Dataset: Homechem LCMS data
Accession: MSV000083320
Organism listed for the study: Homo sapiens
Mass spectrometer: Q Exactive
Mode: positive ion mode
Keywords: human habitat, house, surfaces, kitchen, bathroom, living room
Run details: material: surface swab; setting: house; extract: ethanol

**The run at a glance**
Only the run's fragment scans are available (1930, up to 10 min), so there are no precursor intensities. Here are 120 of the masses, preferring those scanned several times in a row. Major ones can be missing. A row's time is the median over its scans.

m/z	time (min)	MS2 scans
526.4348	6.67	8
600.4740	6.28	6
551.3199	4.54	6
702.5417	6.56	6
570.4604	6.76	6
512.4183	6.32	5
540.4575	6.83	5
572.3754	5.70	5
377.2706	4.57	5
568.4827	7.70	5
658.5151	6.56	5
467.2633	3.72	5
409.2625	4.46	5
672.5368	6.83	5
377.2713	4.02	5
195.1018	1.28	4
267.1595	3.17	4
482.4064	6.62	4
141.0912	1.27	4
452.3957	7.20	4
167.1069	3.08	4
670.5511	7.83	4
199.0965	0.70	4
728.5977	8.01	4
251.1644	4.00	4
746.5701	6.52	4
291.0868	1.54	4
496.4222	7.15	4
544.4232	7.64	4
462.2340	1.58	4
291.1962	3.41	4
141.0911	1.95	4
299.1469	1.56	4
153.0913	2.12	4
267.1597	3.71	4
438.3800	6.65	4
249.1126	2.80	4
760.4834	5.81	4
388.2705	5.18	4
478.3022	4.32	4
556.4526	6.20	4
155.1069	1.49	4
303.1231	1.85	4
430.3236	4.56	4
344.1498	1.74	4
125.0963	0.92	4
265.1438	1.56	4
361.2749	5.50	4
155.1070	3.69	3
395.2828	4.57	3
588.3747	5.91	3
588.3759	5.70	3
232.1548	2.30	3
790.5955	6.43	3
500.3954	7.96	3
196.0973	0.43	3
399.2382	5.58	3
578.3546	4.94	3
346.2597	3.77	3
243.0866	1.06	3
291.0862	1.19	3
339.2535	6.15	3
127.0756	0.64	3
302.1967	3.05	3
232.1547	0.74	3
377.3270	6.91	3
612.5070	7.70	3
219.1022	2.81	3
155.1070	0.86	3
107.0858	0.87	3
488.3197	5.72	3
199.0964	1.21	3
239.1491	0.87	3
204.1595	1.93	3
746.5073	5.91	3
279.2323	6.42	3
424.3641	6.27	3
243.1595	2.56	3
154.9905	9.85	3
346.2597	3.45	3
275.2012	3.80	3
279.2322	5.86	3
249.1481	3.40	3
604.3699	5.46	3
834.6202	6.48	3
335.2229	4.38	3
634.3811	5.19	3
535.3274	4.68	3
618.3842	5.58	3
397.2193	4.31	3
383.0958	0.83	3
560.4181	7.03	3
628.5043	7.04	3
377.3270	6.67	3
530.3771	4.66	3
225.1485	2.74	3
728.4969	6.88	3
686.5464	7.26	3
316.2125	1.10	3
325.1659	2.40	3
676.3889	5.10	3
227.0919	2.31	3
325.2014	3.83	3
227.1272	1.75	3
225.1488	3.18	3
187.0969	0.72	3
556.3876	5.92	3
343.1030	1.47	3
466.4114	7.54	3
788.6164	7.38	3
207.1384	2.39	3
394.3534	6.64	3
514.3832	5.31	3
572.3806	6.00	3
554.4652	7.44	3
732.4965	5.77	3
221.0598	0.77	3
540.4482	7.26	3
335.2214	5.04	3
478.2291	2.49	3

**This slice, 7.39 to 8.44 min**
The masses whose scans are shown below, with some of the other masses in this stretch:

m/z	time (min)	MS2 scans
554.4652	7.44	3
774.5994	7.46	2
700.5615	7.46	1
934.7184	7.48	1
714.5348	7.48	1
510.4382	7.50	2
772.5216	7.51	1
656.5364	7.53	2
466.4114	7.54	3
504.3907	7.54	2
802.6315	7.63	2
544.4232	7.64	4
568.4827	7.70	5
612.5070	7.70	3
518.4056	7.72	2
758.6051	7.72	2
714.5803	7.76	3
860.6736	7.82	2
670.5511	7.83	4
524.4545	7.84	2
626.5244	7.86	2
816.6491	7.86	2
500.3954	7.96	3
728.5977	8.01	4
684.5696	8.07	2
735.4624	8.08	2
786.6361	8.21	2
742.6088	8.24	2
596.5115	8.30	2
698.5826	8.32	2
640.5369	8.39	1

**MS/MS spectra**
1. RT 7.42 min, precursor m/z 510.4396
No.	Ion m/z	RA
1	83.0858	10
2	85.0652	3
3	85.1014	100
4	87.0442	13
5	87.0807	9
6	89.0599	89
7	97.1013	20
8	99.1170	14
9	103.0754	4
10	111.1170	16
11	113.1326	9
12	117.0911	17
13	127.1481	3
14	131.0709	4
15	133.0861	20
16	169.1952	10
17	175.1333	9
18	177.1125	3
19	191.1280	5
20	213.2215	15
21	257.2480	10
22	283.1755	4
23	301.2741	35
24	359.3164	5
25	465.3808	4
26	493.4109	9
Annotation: [M+NH4]+ of C27H56O7; a weak lead is CCCCCCCCCCCCCCCOCCOCCOCCOCCOCCOCCO or something close to it. Class: Organooxygen compounds.
Peak assignments:
- m/z 83.0858 C6H11+
- m/z 85.1014 C6H13+
- m/z 87.0442 C4H7O2+
- m/z 87.0807 C5H11O+
- m/z 97.1013 C7H13+
- m/z 99.1170 C7H15+
- m/z 103.0754 C5H11O2+
- m/z 111.1170 C8H15+
- m/z 113.1326 C8H17+
- m/z 117.0911 C6H13O2+
- m/z 169.1952 C12H25+
- m/z 175.1333 C9H19O3+
- m/z 191.1280 C9H19O4+
- m/z 213.2215 C14H29O+
- m/z 257.2480 C16H33O2+
- m/z 283.1755 C12H27O7+
- m/z 493.4109 C27H57O7+ (loss of NH3)

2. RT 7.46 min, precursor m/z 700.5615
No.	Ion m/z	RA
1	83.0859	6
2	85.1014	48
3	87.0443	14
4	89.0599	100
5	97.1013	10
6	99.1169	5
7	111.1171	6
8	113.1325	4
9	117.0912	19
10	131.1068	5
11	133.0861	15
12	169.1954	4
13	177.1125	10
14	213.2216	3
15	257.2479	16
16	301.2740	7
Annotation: Small ions: 117.0912 C6H13O2+, 111.1171 C8H15+, 99.1169 C7H15+, 97.1013 C7H13+, 89.0599 C4H9O2+, 87.0443 C4H7O2+, 85.1014 C6H13+, 83.0859 C6H11+. Formula: undetermined. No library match.

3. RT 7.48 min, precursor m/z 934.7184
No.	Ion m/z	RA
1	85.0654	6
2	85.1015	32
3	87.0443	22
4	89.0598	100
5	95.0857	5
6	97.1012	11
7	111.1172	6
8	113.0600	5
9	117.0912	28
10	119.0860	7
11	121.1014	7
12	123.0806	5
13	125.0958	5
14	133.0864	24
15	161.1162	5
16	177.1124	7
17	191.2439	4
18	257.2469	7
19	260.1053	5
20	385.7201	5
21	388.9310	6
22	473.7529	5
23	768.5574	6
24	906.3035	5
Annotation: Small ions: 119.0860 C9H11+, 117.0912 C6H13O2+, 111.1172 C8H15+, 97.1012 C7H13+, 89.0598 C4H9O2+, 87.0443 C4H7O2+, 85.1015 C6H13+, 85.0654 C5H9O+. Formula: undetermined. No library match.

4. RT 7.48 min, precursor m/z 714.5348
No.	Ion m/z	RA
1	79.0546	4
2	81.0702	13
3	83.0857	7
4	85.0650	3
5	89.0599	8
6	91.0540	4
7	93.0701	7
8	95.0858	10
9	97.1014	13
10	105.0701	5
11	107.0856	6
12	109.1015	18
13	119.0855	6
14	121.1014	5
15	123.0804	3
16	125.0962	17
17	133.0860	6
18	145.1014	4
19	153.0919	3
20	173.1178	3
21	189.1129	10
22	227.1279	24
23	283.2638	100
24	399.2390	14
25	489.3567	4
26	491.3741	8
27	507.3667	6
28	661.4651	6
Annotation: [M+NH4]+ of C36H72O12; a weak lead is CCCCCCCCCCCCCCCC(=O)OCCOCCOCCOCCOCCOCCOCCOCCOCCOCCO or something close to it. A better scan would help confirm this.
Peak assignments:
- m/z 81.0702 C6H9+
- m/z 83.0857 C6H11+
- m/z 89.0599 C4H9O2+
- m/z 91.0540 C7H7+
- m/z 93.0701 C7H9+
- m/z 95.0858 C7H11+
- m/z 97.1014 C7H13+
- m/z 105.0701 C8H9+
- m/z 107.0856 C8H11+
- m/z 109.1015 C8H13+
- m/z 119.0855 C9H11+
- m/z 189.1129 C9H17O4+
- m/z 227.1279 C12H19O4+
- m/z 283.2638 C18H35O2+

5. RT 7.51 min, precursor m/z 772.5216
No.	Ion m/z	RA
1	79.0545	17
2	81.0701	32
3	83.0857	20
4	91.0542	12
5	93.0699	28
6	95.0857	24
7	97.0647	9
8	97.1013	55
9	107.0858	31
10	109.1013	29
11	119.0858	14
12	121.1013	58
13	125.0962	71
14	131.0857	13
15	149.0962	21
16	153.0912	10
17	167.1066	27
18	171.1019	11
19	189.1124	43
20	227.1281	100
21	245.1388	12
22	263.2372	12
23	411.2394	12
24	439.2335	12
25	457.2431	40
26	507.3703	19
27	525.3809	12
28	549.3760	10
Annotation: Ion C41H74NO12+, likely [M+NH4]+ of C41H70O12; structure open.
Peak assignments:
- m/z 79.0545 C6H7+
- m/z 81.0701 C6H9+
- m/z 83.0857 C6H11+
- m/z 91.0542 C7H7+
- m/z 93.0699 C7H9+
- m/z 95.0857 C7H11+
- m/z 97.0647 C6H9O+
- m/z 97.1013 C7H13+
- m/z 107.0858 C8H11+
- m/z 109.1013 C8H13+
- m/z 119.0858 C9H11+
- m/z 131.0857 C10H11+
- m/z 149.0962 C10H13O+
- m/z 153.0912 C9H13O2+
- m/z 167.1066 C10H15O2+
- m/z 171.1019 C9H15O3+
- m/z 189.1124 C9H17O4+
- m/z 227.1281 C12H19O4+
- m/z 245.1388 C12H21O5+
- m/z 263.2372 C18H31O+
- m/z 411.2394 C22H35O7+
- m/z 439.2335 C23H35O8+
- m/z 457.2431 C23H37O9+
- m/z 507.3703 C30H51O6+
- m/z 525.3809 C30H53O7+

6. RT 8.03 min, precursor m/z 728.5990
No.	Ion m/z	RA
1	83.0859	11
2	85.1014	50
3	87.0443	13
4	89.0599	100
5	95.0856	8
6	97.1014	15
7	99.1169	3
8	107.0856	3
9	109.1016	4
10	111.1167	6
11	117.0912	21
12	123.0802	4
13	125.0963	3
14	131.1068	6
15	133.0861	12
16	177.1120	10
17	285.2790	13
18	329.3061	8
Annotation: Small ions: 131.1068 C7H15O2+, 117.0912 C6H13O2+, 111.1167 C8H15+, 97.1014 C7H13+, 95.0856 C7H11+, 89.0599 C4H9O2+, 87.0443 C4H7O2+, 85.1014 C6H13+, 83.0859 C6H11+. Formula: undetermined. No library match.

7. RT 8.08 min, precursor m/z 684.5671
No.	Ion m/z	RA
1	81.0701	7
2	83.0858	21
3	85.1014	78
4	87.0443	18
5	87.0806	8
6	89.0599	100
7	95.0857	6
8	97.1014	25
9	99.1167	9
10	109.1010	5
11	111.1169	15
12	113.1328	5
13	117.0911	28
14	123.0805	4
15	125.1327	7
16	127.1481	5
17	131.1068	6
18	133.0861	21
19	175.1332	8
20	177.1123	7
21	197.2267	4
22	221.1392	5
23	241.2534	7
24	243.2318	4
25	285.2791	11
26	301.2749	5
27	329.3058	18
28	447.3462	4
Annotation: Small ions: 131.1068 C7H15O2+, 125.1327 C9H17+, 117.0911 C6H13O2+, 113.1328 C8H17+, 111.1169 C8H15+, 99.1167 C7H15+, 97.1014 C7H13+, 95.0857 C7H11+, 89.0599 C4H9O2+, 87.0806 C5H11O+, 87.0443 C4H7O2+, 85.1014 C6H13+, 83.0858 C6H11+, 81.0701 C6H9+. Formula: undetermined. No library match.

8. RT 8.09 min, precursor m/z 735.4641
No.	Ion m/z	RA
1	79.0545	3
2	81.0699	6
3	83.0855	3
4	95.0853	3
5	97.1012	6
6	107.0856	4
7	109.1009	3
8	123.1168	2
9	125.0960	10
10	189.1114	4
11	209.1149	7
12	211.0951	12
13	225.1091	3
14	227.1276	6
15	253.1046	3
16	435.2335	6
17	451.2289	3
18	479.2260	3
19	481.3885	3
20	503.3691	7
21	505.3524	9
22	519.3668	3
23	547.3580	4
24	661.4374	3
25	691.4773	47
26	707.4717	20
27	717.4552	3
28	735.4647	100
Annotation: Small ions: 123.1168 C9H15+, 109.1009 C8H13+, 107.0856 C8H11+, 97.1012 C7H13+, 95.0853 C7H11+, 83.0855 C6H11+, 81.0699 C6H9+, 79.0545 C6H7+. Formula: undetermined. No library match.

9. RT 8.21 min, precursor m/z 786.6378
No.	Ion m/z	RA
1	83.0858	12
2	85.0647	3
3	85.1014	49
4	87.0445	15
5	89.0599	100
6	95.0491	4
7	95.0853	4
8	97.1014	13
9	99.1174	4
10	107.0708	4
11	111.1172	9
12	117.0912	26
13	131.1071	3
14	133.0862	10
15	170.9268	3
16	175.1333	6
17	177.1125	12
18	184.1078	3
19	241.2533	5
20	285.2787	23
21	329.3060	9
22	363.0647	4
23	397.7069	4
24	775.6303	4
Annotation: Small ions: 117.0912 C6H13O2+, 111.1172 C8H15+, 97.1014 C7H13+, 89.0599 C4H9O2+, 87.0445 C4H7O2+, 85.1014 C6H13+, 83.0858 C6H11+. Formula: undetermined. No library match.

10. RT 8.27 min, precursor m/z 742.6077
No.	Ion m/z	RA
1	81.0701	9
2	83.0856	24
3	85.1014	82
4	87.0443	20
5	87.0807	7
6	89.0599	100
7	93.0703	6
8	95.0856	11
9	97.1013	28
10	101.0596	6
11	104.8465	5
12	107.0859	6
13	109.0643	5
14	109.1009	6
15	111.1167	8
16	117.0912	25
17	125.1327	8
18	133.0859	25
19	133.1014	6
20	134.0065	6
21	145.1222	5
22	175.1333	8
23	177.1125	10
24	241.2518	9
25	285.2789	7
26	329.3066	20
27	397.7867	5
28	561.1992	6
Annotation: Ion C39H84NO11+, likely [M+NH4]+ of C39H80O11; structure open. Class: Organooxygen compounds.
Peak assignments:
- m/z 81.0701 C6H9+
- m/z 83.0856 C6H11+
- m/z 85.1014 C6H13+
- m/z 87.0443 C4H7O2+
- m/z 87.0807 C5H11O+
- m/z 93.0703 C7H9+
- m/z 95.0856 C7H11+
- m/z 97.1013 C7H13+
- m/z 101.0596 C5H9O2+
- m/z 107.0859 C8H11+
- m/z 109.0643 C7H9O+
- m/z 109.1009 C8H13+
- m/z 111.1167 C8H15+
- m/z 117.0912 C6H13O2+
- m/z 125.1327 C9H17+
- m/z 145.1222 C8H17O2+
- m/z 175.1333 C9H19O3+
- m/z 285.2789 C18H37O2+
- m/z 329.3066 C20H41O3+

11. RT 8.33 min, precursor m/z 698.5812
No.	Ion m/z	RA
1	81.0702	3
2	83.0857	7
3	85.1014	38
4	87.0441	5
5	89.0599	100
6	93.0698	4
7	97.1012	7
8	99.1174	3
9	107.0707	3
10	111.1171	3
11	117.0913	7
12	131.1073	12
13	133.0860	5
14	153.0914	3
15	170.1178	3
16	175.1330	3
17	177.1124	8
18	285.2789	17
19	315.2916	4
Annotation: Ion C37H80NO10+, likely [M+NH4]+ of C37H76O10; structure open. Class: Organooxygen compounds.
Peak assignments:
- m/z 83.0857 C6H11+
- m/z 85.1014 C6H13+
- m/z 87.0441 C4H7O2+
- m/z 97.1012 C7H13+
- m/z 117.0913 C6H13O2+
- m/z 131.1073 C7H15O2+
- m/z 285.2789 C18H37O2+
Candidates for C37H76O10 [M+NH4]+, with the chance of each:
- CCCCCCCCCCCCCCOCC(C)OCC(C)OCC(C)OCC(C)OCC(C)OCCOCCOCCOCCO: 10%
- other: 90%

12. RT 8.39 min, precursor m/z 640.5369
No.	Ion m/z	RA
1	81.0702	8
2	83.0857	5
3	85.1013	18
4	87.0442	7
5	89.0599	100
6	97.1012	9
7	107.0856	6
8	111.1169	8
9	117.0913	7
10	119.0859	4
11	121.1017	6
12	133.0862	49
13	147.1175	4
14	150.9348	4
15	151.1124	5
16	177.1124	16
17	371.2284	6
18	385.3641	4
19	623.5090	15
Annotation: [M+NH4]+ of C34H70O9; a weak lead is CCCCCCCCCCCCCCCCCCOCCOCCOCCOCCOCCOCCOCCOCCO or something close to it. Class: Organooxygen compounds.
Peak assignments:
- m/z 81.0702 C6H9+
- m/z 83.0857 C6H11+
- m/z 85.1013 C6H13+
- m/z 87.0442 C4H7O2+
- m/z 97.1012 C7H13+
- m/z 107.0856 C8H11+
- m/z 111.1169 C8H15+
- m/z 117.0913 C6H13O2+
- m/z 119.0859 C9H11+
- m/z 151.1124 C10H15O+
- m/z 371.2284 C16H35O9+
- m/z 623.5090 C34H71O9+ (loss of NH3)

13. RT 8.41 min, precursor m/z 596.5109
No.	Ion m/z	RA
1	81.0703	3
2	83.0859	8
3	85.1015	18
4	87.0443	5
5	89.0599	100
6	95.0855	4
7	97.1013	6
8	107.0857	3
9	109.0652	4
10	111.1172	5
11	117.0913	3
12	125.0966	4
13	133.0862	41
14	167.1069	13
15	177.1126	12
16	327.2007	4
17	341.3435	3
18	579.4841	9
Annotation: [M+NH4]+ of C32H66O8; a weak lead is CCCCCCCCCCCCCCCCCCOCCOCCOCCOCCOCCOCCOCCO or something close to it. Class: Organooxygen compounds.
Peak assignments:
- m/z 83.0859 C6H11+
- m/z 85.1015 C6H13+
- m/z 87.0443 C4H7O2+
- m/z 97.1013 C7H13+
- m/z 109.0652 C7H9O+
- m/z 111.1172 C8H15+
- m/z 167.1069 C10H15O2+
- m/z 327.2007 C14H31O8+
- m/z 579.4841 C32H67O8+ (loss of NH3)

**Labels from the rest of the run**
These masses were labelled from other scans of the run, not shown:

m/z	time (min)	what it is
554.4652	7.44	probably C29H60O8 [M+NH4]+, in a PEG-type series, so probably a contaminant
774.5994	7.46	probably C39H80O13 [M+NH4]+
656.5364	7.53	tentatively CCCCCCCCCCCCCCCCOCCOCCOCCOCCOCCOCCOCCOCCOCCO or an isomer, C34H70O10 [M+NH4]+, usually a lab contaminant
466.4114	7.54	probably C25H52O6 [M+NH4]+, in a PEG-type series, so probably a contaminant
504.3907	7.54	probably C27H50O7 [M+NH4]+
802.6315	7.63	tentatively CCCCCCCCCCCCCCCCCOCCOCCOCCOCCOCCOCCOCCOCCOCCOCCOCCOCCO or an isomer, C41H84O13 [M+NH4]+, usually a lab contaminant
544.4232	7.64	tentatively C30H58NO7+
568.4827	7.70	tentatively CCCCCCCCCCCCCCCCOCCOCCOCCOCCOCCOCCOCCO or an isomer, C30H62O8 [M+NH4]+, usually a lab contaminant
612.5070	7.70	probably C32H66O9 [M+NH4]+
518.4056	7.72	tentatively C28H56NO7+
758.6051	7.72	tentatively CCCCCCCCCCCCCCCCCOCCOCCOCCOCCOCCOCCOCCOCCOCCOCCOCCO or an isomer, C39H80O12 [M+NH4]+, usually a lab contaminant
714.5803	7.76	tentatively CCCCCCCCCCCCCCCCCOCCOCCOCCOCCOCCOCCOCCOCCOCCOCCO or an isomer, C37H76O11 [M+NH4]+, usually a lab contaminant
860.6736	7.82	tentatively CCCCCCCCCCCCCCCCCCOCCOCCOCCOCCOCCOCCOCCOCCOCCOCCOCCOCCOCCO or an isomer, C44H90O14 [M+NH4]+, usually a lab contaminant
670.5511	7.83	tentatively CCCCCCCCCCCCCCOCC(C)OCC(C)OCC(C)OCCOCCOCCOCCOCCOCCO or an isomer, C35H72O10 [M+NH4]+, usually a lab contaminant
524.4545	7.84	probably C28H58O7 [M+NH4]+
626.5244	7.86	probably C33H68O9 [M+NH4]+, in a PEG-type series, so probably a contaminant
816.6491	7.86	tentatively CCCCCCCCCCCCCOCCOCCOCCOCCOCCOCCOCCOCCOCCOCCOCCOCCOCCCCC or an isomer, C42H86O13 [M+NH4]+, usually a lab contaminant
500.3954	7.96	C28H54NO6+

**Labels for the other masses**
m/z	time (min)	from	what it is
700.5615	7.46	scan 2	no label
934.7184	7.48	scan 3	no label
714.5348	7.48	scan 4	tentatively CCCCCCCCCCCCCCCC(=O)OCCOCCOCCOCCOCCOCCOCCOCCOCCOCCO or an isomer, C36H72O12 [M+NH4]+, usually a lab contaminant
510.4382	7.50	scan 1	tentatively CCCCCCCCCCCCCCCOCCOCCOCCOCCOCCOCCO or an isomer, C27H56O7 [M+NH4]+, usually a lab contaminant
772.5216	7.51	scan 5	probably C41H70O12 [M+NH4]+
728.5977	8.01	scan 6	no label
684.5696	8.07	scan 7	no label
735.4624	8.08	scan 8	no label
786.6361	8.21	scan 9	no label
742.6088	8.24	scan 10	probably C39H80O11 [M+NH4]+
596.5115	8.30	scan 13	tentatively CCCCCCCCCCCCCCCCCCOCCOCCOCCOCCOCCOCCOCCO or an isomer, C32H66O8 [M+NH4]+, usually a lab contaminant
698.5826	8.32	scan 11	probably C37H76O10 [M+NH4]+
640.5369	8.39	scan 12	tentatively CCCCCCCCCCCCCCCCCCOCCOCCOCCOCCOCCOCCOCCOCCO or an isomer, C34H70O9 [M+NH4]+, usually a lab contaminant